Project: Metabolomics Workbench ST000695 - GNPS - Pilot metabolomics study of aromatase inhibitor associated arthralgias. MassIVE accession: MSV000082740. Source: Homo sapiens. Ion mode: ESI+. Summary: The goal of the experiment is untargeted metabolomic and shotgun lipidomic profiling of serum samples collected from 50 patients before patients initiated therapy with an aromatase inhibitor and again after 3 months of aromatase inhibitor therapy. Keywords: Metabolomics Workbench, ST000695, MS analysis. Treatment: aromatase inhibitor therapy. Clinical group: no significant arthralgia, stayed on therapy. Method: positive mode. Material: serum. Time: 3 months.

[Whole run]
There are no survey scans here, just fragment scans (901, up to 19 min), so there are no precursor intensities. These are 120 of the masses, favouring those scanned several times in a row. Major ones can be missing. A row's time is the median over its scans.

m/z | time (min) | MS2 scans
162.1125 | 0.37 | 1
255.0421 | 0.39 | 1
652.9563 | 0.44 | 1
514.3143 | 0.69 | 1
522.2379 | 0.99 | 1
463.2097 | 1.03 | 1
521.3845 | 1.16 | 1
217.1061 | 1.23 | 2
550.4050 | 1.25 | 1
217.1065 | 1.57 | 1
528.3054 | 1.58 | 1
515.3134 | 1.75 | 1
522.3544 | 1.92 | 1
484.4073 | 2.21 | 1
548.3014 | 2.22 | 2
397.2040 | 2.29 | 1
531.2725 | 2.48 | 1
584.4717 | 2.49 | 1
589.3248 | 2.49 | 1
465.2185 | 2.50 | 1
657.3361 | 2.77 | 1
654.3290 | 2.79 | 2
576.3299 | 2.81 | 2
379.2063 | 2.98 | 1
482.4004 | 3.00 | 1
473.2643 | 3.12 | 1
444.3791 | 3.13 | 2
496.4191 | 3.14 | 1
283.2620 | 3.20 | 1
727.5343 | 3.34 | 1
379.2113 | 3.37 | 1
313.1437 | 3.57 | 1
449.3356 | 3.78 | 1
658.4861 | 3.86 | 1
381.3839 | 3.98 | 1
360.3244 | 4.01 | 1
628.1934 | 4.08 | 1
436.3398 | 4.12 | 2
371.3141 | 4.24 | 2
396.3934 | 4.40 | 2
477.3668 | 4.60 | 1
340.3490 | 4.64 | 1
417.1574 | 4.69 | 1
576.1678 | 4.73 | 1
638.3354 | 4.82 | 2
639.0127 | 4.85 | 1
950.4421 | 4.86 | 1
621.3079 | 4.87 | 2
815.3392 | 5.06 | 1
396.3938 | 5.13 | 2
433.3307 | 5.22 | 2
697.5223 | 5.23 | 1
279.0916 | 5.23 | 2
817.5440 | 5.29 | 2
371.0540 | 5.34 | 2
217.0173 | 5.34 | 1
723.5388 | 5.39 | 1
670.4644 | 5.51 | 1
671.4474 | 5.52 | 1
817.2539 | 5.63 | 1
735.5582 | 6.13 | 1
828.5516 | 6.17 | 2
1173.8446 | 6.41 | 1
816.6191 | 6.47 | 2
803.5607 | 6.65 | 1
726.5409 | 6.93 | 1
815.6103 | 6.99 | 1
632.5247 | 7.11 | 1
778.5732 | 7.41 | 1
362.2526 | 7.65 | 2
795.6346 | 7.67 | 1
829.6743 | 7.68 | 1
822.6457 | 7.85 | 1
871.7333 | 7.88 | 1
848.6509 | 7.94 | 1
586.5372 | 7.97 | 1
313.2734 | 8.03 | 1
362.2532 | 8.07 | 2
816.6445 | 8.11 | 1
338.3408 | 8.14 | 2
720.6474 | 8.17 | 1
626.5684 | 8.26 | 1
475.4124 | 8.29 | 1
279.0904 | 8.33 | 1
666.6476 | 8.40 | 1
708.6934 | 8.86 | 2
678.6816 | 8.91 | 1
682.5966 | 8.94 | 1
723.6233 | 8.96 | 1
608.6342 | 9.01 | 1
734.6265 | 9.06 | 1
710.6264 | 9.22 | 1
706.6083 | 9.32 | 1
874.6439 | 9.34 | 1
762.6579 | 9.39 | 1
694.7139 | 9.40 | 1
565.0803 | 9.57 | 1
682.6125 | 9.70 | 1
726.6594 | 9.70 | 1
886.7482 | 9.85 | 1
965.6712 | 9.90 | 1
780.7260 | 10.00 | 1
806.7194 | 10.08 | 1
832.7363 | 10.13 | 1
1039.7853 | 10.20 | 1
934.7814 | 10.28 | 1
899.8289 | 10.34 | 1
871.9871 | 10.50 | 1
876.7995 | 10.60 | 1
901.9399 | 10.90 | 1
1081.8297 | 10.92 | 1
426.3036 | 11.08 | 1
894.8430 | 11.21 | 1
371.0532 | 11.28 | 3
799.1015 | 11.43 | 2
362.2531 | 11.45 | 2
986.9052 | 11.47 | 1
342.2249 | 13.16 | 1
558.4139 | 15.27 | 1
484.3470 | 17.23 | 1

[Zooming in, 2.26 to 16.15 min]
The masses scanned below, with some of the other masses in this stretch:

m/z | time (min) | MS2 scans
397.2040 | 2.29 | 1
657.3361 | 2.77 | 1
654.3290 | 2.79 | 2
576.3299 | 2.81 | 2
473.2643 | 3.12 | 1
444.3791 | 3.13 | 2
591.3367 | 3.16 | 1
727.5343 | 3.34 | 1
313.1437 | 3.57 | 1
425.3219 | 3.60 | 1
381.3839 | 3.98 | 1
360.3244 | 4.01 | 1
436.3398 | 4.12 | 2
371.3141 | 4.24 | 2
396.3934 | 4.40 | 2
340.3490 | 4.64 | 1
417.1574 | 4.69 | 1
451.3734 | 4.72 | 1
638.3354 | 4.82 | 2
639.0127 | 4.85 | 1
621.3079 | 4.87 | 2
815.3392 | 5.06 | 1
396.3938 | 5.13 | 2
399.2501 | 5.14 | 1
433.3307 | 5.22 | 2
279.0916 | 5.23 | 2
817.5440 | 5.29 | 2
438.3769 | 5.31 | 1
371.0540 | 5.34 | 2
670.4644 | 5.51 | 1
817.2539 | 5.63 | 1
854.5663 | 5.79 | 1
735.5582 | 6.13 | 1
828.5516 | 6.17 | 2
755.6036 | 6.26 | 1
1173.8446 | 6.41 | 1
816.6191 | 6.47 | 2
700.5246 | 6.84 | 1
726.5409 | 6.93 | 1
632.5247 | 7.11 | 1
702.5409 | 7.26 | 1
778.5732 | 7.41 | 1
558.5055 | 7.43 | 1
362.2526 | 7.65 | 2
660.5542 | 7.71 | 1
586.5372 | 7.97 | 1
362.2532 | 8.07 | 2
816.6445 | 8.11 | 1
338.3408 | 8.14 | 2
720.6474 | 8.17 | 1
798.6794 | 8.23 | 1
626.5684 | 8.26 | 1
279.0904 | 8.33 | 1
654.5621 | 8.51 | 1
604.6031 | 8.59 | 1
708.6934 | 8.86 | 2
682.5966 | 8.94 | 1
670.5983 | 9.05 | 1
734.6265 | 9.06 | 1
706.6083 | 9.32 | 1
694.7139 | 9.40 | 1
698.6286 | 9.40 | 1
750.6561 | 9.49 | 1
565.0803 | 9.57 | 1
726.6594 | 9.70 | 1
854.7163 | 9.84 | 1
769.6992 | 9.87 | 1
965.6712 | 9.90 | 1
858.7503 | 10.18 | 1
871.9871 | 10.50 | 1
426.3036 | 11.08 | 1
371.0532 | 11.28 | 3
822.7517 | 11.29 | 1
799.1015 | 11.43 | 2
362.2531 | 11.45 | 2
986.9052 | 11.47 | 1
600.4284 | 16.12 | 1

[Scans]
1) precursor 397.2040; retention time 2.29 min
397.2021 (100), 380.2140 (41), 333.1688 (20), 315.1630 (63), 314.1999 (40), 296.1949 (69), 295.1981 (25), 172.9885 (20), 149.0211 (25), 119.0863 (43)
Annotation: Ion formula probably C22H26FN4O2+. A better scan would help confirm this.

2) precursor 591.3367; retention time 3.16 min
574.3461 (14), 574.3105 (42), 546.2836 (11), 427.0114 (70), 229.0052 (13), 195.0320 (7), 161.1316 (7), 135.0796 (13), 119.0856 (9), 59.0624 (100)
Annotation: Mass differences fit C2H7N to 546.2836. Fragments with one fitting formula: 119.0856 C9H11+.

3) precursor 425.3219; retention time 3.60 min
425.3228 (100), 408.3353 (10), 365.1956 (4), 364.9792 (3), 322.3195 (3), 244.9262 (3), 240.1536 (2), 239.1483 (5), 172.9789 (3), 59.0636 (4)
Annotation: Ion formula probably C23H46NaO5+. This ion alone may not settle the call.

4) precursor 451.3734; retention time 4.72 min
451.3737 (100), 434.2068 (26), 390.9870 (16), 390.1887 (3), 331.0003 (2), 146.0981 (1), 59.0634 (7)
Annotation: Composition C26H52NaO4+; not identified further. This ion alone may not settle the call.

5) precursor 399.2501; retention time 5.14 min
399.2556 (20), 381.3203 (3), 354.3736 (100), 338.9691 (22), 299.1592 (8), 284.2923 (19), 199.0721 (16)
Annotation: Ion formula probably C18H40O7P+. The call may need more than this one scan. Much of the strong signal is not assigned to this ion.

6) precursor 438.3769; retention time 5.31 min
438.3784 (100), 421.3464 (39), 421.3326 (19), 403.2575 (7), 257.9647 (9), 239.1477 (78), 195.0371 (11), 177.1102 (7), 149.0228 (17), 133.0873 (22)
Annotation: Composition C23H52NO6+; not identified further. A better scan would help confirm this.

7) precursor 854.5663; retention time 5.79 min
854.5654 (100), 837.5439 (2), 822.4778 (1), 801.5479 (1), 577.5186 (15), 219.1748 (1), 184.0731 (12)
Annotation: phosphatidylcholine; PC 42:10; C50H80NO8P; [M+H]+.
Assigned peaks:
  m/z 184.0731 C5H15NO4P+
  m/z 577.5186 C37H69O4+
  m/z 837.5439 C50H78O8P+ (loss of NH3)
  m/z 854.5654 precursor

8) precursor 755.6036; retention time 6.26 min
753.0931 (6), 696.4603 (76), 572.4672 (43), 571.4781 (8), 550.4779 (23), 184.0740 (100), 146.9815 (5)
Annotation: Ion C43H84N2O6P+, likely [M+H]+ of C43H83N2O6P; structure open. Likely class: Sphingolipids.
Assigned peaks:
  m/z 184.0740 C5H15NO4P+

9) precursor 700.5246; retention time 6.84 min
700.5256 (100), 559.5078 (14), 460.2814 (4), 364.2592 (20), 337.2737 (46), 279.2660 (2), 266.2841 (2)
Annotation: Composition C39H75NO7P+; not identified further. Likely class: Glycerophospholipids.
Assigned peaks:
  m/z 266.2841 C18H36N+
  m/z 337.2737 C21H37O3+
  m/z 460.2814 C23H43NO6P+
  m/z 559.5078 C37H67O3+
  m/z 700.5256 precursor

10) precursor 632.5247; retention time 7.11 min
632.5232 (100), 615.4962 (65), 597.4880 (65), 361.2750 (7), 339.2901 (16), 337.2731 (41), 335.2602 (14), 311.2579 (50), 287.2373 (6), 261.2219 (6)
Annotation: Fragments are those of a diacylglycerol. Mass fits DG 36:5, C39H66O5, as [M+NH4]+.
Assigned peaks:
  m/z 261.2219 C18H29O+
  m/z 287.2373 C20H31O+
  m/z 311.2579 C19H35O3+
  m/z 335.2602 C21H35O3+
  m/z 337.2731 C21H37O3+
  m/z 339.2901 C21H39O3+
  m/z 361.2750 C23H37O3+
  m/z 597.4880 C39H65O4+ (loss of H2O + NH3)
  m/z 615.4962 C39H67O5+ (loss of NH3)
  m/z 632.5232 precursor

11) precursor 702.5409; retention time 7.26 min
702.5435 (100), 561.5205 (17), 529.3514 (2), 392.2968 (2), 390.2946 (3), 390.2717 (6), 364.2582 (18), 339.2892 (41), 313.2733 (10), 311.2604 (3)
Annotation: Composition C39H77NO7P+; not identified further. Likely class: Glycerophospholipids.
Assigned peaks:
  m/z 311.2604 C19H35O3+
  m/z 313.2733 C19H37O3+
  m/z 339.2892 C21H39O3+
  m/z 702.5435 precursor

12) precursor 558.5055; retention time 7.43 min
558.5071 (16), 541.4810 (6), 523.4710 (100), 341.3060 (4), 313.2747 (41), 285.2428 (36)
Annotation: diacylglycerol; DG 14:0_16:0; C33H64O5; [M+NH4]+.
Assigned peaks:
  m/z 285.2428 C17H33O3+
  m/z 313.2747 C19H37O3+
  m/z 523.4710 C33H63O4+ (loss of H2O + NH3)
  m/z 541.4810 C33H65O5+ (loss of NH3)
  m/z 558.5071 precursor

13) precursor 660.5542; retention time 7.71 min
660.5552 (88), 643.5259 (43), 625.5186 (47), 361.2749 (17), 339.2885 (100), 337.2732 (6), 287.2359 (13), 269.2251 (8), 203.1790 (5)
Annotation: Ion C41H74NO5+, likely [M+NH4]+ of C41H70O5; structure open. Likely class: Glycerolipids.
Assigned peaks:
  m/z 203.1790 C15H23+
  m/z 287.2359 C20H31O+
  m/z 337.2732 C21H37O3+
  m/z 339.2885 C21H39O3+
  m/z 361.2749 C23H37O3+
  m/z 625.5186 C41H69O4+ (loss of H2O + NH3)
  m/z 660.5552 precursor

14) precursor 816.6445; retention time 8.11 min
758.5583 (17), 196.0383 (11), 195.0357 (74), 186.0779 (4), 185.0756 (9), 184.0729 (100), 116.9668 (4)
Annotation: phosphatidylcholine; PC 38:1; C46H90NO8P; [M+H]+.
Assigned peaks:
  m/z 184.0729 C5H15NO4P+

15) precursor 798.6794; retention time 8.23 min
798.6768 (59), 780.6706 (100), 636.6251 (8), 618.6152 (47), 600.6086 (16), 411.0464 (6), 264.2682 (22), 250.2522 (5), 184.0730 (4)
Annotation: Level 4: C47H91NO8 | [M+H]+.
Assigned peaks:
  m/z 250.2522 C17H32N+
  m/z 264.2682 C18H34N+
  m/z 600.6086 C41H78NO+
  m/z 618.6152 C45H78+•
  m/z 780.6706 C47H90NO7+ (loss of H2O)
  m/z 798.6768 precursor

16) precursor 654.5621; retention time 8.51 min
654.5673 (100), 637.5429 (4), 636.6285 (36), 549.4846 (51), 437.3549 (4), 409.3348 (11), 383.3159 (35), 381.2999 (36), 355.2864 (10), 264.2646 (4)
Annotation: Lipid: TG 36:1 (C39H72O6, [M+NH4]+).
Assigned peaks:
  m/z 355.2864 C21H39O4+
  m/z 381.2999 C23H41O4+
  m/z 383.3159 C23H43O4+
  m/z 409.3348 C25H45O4+
  m/z 637.5429 C39H73O6+ (loss of NH3)
  m/z 654.5673 precursor

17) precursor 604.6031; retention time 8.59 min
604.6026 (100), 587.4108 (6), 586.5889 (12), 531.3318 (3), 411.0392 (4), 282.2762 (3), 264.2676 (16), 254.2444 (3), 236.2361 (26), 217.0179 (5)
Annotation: Level 3: Cer 40:1;O2 | C40H79NO3 | [M+H-H2O]+. Sum composition; the individual chains are not resolved.
Assigned peaks:
  m/z 264.2676 C18H34N+
  m/z 604.6026 precursor

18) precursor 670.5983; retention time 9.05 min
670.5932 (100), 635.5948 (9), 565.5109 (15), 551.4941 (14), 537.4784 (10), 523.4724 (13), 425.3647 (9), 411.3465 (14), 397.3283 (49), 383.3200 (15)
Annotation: Formula only (level 4): ion C40H80NO6+; adduct uncertain.
Assigned peaks:
  m/z 411.3465 C25H47O4+
  m/z 425.3647 C26H49O4+
  m/z 523.4724 C33H63O4+
  m/z 670.5932 precursor

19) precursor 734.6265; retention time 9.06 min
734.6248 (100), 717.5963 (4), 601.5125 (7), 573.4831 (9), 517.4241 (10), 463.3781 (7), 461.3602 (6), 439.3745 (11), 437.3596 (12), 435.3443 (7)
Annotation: Level 4: C45H84NO6+.
Assigned peaks:
  m/z 463.3781 C29H51O4+
  m/z 517.4241 C33H57O4+
  m/z 734.6248 precursor

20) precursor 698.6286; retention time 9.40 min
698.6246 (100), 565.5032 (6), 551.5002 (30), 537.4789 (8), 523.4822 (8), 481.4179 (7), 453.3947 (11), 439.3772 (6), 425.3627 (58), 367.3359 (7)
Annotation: Lipid: TG 39:0 (C42H80O6, [M+NH4]+).
Assigned peaks:
  m/z 367.3359 C27H43+
  m/z 425.3627 C26H49O4+
  m/z 439.3772 C27H51O4+
  m/z 453.3947 C28H53O4+
  m/z 698.6246 precursor

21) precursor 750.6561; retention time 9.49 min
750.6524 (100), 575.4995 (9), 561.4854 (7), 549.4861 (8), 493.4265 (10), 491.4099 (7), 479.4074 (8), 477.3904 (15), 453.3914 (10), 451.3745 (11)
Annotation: Precursor ion composition C46H88NO6+; no structure assigned.
Assigned peaks:
  m/z 491.4099 C31H55O4+
  m/z 493.4265 C31H57O4+
  m/z 549.4861 C35H65O4+

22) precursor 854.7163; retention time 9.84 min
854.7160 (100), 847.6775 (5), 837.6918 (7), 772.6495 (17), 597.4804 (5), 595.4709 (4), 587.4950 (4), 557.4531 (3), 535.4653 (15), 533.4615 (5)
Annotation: The ion is best explained as C54H96NO6+.
Assigned peaks:
  m/z 533.4615 C37H59NO+•
  m/z 587.4950 C37H65NO4+•
  m/z 595.4709 C39H63O4+
  m/z 597.4804 C38H63NO4+•
  m/z 772.6495 C48H86NO6+ (loss of C6H10)
  m/z 854.7160 precursor

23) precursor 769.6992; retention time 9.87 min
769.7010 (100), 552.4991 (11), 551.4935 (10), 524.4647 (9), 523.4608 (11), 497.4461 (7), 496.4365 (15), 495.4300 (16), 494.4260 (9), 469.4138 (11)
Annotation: Formula C46H89NO6 ([M+NH4]+), rings plus double bonds: 3. No structure assigned.
Assigned peaks:
  m/z 496.4365 C30H58NO4+
  m/z 552.4991 C34H66NO4+
  m/z 769.7010 precursor

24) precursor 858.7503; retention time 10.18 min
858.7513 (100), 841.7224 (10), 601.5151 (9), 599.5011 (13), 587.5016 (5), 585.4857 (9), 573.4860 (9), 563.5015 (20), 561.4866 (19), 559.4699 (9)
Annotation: Composition C54H100NO6+; not identified further. Likely class: Glycerolipids.
Assigned peaks:
  m/z 561.4866 C36H65O4+
  m/z 563.5015 C36H67O4+
  m/z 573.4860 C37H65O4+
  m/z 585.4857 C38H65O4+
  m/z 587.5016 C38H67O4+
  m/z 858.7513 precursor

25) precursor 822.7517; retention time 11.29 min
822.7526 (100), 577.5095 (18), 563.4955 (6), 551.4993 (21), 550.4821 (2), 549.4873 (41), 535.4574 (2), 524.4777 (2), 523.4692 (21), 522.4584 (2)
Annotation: Ion formula probably C51H100NO6+. The call may need more than this one scan.
Assigned peaks:
  m/z 549.4873 C35H65O4+
  m/z 550.4821 C34H64NO4+
  m/z 563.4955 C35H65NO4+•
  m/z 577.5095 C36H67NO4+•
  m/z 822.7526 precursor

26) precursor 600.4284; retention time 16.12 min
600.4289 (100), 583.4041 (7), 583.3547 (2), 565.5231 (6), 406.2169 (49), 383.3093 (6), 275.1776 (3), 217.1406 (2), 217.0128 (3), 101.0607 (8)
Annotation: Mass differences fit NH3 to 583.4041. Fragments with one fitting formula: 101.0607 C5H9O2+.

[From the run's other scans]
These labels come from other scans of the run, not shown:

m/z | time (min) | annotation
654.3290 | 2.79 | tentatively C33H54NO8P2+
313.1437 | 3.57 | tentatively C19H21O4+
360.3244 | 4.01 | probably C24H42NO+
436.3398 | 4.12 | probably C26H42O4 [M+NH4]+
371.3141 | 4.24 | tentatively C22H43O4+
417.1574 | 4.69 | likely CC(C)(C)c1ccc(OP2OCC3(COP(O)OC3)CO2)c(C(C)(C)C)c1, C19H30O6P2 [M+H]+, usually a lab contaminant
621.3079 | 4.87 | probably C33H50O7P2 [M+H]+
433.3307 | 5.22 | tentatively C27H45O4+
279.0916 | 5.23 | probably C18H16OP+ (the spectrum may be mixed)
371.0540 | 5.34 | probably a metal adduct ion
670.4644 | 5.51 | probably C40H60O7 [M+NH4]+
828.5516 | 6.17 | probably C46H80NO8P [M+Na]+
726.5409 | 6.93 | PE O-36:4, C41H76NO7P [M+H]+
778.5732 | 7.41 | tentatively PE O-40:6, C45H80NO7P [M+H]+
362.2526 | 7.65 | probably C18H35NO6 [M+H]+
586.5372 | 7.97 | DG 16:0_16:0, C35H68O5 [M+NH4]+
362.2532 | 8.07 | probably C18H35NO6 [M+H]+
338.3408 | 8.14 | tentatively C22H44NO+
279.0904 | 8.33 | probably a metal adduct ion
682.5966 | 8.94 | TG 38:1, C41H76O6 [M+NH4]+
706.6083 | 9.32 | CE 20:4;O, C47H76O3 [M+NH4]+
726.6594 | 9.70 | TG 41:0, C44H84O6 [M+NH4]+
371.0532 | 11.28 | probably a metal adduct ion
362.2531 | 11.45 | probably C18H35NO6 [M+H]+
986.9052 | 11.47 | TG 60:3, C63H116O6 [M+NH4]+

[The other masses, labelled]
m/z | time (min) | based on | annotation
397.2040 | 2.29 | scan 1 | tentatively C22H26FN4O2+
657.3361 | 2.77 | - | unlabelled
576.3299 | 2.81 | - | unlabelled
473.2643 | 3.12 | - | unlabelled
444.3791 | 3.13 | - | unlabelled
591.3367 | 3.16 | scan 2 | unlabelled
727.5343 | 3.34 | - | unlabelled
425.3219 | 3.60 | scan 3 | tentatively C23H46NaO5+
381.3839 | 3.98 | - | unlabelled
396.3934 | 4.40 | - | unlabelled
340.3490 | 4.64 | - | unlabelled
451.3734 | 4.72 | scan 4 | probably C26H52NaO4+
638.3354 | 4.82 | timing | probably [M+NH4]+ of the molecule that gives 621.3079 (C33H50O7P2)
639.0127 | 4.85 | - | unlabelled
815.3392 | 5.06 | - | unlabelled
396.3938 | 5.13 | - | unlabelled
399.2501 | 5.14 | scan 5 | tentatively C18H40O7P+ (the spectrum may be mixed)
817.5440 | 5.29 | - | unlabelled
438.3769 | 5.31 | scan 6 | probably C23H52NO6+
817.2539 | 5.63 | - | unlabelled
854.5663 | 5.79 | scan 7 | PC 42:10, C50H80NO8P [M+H]+
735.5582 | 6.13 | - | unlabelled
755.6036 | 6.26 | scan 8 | probably C43H83N2O6P [M+H]+
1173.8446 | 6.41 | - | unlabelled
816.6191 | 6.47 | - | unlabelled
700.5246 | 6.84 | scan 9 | C39H75NO7P+
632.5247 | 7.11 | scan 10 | DG 36:5, C39H66O5 [M+NH4]+
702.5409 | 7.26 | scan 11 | C39H77NO7P+
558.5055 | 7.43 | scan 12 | DG 14:0_16:0, C33H64O5 [M+NH4]+
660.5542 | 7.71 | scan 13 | probably C41H70O5 [M+NH4]+
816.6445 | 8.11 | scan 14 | PC 38:1, C46H90NO8P [M+H]+
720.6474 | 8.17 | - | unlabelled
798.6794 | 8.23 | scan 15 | probably C47H91NO8 [M+H]+
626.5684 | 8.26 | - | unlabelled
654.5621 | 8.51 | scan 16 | TG 36:1, C39H72O6 [M+NH4]+
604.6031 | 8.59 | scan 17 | Cer 40:1;O2, C40H79NO3 [M+H-H2O]+
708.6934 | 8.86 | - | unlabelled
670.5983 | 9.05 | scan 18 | C40H80NO6+
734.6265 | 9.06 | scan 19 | C45H84NO6+
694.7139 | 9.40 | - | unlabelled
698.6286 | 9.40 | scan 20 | TG 39:0, C42H80O6 [M+NH4]+
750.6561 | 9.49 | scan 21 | C46H88NO6+
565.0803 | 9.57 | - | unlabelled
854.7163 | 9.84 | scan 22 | C54H96NO6+
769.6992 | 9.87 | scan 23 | probably C46H89NO6 [M+NH4]+
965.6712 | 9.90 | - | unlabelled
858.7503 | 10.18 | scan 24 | C54H100NO6+
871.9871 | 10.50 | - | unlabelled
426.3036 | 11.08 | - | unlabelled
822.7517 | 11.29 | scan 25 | tentatively C51H100NO6+
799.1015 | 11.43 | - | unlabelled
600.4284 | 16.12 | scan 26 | unlabelled

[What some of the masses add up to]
- At 4.87 min, 2 masses probably come from one molecule, C33H50O7P2: 621.3079 [M+H]+ and 638.3354 [M+NH4]+.